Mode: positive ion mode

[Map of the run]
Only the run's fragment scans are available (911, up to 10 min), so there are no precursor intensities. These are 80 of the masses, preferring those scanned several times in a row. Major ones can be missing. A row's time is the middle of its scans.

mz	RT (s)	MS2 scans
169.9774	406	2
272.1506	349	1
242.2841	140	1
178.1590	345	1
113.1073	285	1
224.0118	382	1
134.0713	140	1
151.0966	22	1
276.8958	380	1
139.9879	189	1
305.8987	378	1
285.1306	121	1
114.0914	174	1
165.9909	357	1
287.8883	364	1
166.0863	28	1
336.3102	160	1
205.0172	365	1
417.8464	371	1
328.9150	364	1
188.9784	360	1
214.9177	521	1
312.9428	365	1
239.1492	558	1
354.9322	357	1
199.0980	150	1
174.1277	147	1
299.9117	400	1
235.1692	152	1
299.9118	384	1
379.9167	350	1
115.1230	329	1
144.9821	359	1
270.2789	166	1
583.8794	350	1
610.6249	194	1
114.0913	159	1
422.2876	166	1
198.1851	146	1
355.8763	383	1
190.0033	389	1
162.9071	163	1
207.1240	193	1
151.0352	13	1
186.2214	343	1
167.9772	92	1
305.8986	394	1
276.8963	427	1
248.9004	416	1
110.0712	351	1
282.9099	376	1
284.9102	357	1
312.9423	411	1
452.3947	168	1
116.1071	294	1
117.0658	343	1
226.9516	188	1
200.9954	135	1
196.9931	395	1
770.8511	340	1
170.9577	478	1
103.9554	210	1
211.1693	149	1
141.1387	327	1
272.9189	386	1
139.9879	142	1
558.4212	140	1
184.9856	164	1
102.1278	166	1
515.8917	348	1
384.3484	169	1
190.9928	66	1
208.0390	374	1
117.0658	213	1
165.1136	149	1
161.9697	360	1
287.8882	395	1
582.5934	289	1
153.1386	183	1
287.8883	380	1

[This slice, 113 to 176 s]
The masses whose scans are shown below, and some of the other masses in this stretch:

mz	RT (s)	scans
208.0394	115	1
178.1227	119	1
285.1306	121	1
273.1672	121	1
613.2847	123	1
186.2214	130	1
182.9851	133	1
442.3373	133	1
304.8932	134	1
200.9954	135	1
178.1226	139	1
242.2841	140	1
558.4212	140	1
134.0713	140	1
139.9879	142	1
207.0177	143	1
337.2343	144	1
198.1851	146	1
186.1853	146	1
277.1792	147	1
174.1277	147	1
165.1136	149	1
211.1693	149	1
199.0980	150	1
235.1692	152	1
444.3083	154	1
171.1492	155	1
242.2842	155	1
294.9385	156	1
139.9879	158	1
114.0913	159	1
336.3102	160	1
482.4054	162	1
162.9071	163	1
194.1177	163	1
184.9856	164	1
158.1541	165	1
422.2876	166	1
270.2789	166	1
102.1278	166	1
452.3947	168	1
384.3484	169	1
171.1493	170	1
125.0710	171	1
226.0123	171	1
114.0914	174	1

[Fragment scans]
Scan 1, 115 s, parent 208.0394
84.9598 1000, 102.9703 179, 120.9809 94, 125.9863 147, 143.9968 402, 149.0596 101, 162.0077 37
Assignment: Likely calcium adduct ion: CaC7H10N3O2+.

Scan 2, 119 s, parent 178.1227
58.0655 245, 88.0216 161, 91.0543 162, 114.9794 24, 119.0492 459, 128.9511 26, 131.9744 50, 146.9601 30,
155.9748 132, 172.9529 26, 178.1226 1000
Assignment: The ion is C11H16NO+.
Structure candidates for C11H16NO [M]+, most likely first: trimethyl(phenacyl)azanium, C[N+](C)(C)CC(=O)c1ccccc1 (0.23); (3-formylphenyl)methyl-trimethylazanium, C[N+](C)(C)Cc1cccc(C=O)c1 (0.18); (2-formylphenyl)methyl-trimethylazanium, C[N+](C)(C)Cc1ccccc1C=O (0.17); (4-formylphenyl)methyl-trimethylazanium, C[N+](C)(C)Cc1ccc(C=O)cc1 (0.04); not listed (0.38)
Annotated peaks: 58.0655 C3H8N+; 91.0543 C7H7+; 119.0492 C8H7O+; 178.1226 C11H16NO+ precursor

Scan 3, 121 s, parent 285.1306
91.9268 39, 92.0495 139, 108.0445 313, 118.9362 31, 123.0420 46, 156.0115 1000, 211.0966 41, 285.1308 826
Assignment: No confident formula. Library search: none.

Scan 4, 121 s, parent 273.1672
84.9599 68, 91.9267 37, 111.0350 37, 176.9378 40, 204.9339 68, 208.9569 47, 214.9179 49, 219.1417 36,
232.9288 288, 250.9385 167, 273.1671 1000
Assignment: Likely inorganic or metal-containing ion.

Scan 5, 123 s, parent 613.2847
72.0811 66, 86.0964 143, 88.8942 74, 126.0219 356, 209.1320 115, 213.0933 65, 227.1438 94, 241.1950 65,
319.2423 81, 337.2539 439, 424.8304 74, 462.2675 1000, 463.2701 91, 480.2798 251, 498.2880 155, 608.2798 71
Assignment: The ion is C26H49N2O10S2+. Likely class: Steroids and steroid derivatives.
Annotated peaks: 72.0811 C4H10N+; 86.0964 C5H12N+; 126.0219 C2H8NO3S+; 227.1438 C16H19O+; 241.1950 C18H25+; 337.2539 C24H33O+

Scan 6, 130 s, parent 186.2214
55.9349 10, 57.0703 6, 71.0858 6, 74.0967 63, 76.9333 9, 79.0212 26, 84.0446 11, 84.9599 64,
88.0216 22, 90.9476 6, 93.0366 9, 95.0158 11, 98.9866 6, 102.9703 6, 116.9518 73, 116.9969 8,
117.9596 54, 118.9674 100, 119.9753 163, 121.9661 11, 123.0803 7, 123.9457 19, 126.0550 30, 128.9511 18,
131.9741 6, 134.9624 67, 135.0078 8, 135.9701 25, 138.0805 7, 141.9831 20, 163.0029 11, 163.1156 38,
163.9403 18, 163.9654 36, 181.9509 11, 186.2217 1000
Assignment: Best ion formula, uncertain: C12H28N+.

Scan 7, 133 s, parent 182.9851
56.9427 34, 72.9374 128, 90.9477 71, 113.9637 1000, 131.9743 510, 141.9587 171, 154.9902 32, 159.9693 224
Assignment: Likely inorganic or metal-containing ion.

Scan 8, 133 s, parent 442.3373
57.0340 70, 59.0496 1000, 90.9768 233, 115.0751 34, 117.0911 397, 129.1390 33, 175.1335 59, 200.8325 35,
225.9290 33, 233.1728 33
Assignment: [M+NH4]+ of C21H44O8; best candidate, uncertain: PPG (7), CC(O)COC(C)COC(C)COC(C)COC(C)COC(C)COC(C)CO. Likely class: Organooxygen compounds.
Structure candidates for C21H44O8 [M+NH4]+, most likely first: PPG (7), CC(O)COC(C)COC(C)COC(C)COC(C)COC(C)COC(C)CO (0.66); CC(O)COCC(C)OCC(C)OCC(C)OCC(C)OCC(C)OCC(C)O (0.06); not listed (0.28)
Annotated peaks: 57.0340 C3H5O+; 59.0496 C3H7O+; 117.0911 C6H13O2+; 175.1335 C9H19O3+

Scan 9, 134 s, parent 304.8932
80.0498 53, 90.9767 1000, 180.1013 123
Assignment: Likely inorganic or metal-containing ion.

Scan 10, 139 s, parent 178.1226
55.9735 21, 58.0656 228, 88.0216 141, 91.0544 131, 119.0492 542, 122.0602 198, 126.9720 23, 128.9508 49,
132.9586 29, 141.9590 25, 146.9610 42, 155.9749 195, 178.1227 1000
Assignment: The ion is C11H16NO+.
Structure candidates for C11H16NO [M]+, most likely first: trimethyl(phenacyl)azanium, C[N+](C)(C)CC(=O)c1ccccc1 (0.23); (3-formylphenyl)methyl-trimethylazanium, C[N+](C)(C)Cc1cccc(C=O)c1 (0.18); (2-formylphenyl)methyl-trimethylazanium, C[N+](C)(C)Cc1ccccc1C=O (0.17); (4-formylphenyl)methyl-trimethylazanium, C[N+](C)(C)Cc1ccc(C=O)cc1 (0.04); not listed (0.38)
Annotated peaks: 58.0656 C3H8N+; 91.0544 C7H7+; 119.0492 C8H7O+; 122.0602 C7H8NO+; 178.1227 C11H16NO+ precursor

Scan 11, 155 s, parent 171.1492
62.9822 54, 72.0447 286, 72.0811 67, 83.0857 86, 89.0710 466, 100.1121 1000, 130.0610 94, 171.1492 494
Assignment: C9H19N2O+; most likely C9H18N2O as [M+H]+. No structure assigned.
Annotated peaks: 72.0447 C3H6NO+; 72.0811 C4H10N+; 83.0857 C6H11+; 89.0710 C3H9N2O+; 100.1121 C6H14N+; 171.1492 C9H19N2O+ precursor

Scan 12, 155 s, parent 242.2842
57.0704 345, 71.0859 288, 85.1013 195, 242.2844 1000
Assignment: The ion is C16H36N+. Likely class: Organonitrogen compounds.
Annotated peaks: 57.0704 C4H9+; 71.0859 C5H11+; 85.1013 C6H13+; 242.2844 C16H36N+ precursor

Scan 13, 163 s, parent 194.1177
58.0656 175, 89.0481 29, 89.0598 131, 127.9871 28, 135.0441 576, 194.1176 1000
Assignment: C11H16NO2+; most likely C11H15NO2 as [M+H]+. No structure assigned.
Structure candidates for C11H15NO2 [M+H]+, most likely first: 1,3-Benzodioxolylbutanamine, CCC(N)Cc1ccc2c(c1)OCO2 (0.25); CNC(C)Cc1cccc(C(=O)O)c1 (in silico) (0.03); not listed (0.72)
Annotated peaks: 58.0656 C3H8N+; 135.0441 C8H7O2+; 194.1176 C11H16NO2+ precursor

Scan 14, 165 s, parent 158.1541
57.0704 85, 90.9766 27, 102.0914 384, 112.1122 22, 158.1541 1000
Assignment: C9H20NO+; most likely C9H19NO as [M+H]+. No structure assigned.
Annotated peaks: 57.0704 C4H9+; 102.0914 C5H12NO+; 112.1122 C7H14N+; 158.1541 C9H20NO+ precursor

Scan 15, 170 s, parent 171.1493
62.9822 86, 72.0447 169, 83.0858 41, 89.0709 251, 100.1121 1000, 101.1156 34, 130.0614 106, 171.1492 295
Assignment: C9H19N2O+; most likely C9H18N2O as [M+H]+. No structure assigned.
Annotated peaks: 72.0447 C3H6NO+; 83.0858 C6H11+; 89.0709 C3H9N2O+; 100.1121 C6H14N+; 171.1492 C9H19N2O+ precursor

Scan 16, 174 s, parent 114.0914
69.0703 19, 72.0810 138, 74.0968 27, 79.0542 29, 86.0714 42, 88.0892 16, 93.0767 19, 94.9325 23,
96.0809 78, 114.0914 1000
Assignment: C6H12NO+; most likely C6H11NO as [M+H]+. No structure assigned.
Structure candidates for C6H11NO [M+H]+, most likely first: 1-(3,3-dimethylaziridin-2-yl)ethanone, CC(=O)C1NC1(C)C (0.12); Caprolactam, OC1=NCCCCC1 (0.04); not listed (0.84)
Annotated peaks: 69.0703 C5H9+; 72.0810 C4H10N+; 79.0542 C6H7+; 96.0809 C6H10N+; 114.0914 C6H12NO+ precursor

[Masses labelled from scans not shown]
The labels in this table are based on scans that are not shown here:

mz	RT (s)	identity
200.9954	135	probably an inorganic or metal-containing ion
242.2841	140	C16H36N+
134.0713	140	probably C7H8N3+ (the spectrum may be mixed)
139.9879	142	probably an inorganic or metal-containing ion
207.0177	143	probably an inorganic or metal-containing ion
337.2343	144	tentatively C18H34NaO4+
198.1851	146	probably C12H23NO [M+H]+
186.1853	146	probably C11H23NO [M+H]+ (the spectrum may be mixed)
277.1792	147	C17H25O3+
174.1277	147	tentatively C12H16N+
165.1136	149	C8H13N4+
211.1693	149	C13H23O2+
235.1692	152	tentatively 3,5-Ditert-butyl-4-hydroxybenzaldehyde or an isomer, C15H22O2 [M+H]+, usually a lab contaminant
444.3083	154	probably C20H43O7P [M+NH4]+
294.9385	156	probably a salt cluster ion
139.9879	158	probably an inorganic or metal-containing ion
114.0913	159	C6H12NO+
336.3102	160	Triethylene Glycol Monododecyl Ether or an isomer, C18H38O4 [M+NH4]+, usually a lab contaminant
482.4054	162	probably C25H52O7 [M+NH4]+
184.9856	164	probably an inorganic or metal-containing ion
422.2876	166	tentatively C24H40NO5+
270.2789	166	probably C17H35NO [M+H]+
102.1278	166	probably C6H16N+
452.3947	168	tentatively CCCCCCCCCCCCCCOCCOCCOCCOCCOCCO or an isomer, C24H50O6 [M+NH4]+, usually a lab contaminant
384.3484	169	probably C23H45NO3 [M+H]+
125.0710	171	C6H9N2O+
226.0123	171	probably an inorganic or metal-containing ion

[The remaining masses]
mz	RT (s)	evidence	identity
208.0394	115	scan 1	probably a calcium adduct ion
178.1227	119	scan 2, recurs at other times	C11H16NO+ (perhaps background, or a peak's tail)
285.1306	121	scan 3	unknown
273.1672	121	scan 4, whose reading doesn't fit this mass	unknown
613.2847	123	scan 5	C26H49N2O10S2+
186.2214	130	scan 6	tentatively C12H28N+
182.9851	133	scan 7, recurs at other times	probably an inorganic or metal-containing ion (perhaps background, or a peak's tail)
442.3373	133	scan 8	tentatively PPG (7), C21H44O8 [M+NH4]+, usually a lab contaminant
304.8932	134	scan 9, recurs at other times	probably an inorganic or metal-containing ion (perhaps background, or a peak's tail)
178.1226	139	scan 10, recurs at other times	C11H16NO+ (perhaps background, or a peak's tail)
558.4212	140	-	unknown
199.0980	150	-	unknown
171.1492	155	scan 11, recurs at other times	probably C9H18N2O [M+H]+ (perhaps background, or a peak's tail)
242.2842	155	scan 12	C16H36N+
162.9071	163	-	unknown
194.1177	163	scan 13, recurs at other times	probably C11H15NO2 [M+H]+ (perhaps background, or a peak's tail)
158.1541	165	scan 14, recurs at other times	probably C9H19NO [M+H]+ (perhaps background, or a peak's tail)
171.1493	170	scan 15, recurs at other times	probably C9H18N2O [M+H]+ (perhaps background, or a peak's tail)
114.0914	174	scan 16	probably C6H11NO [M+H]+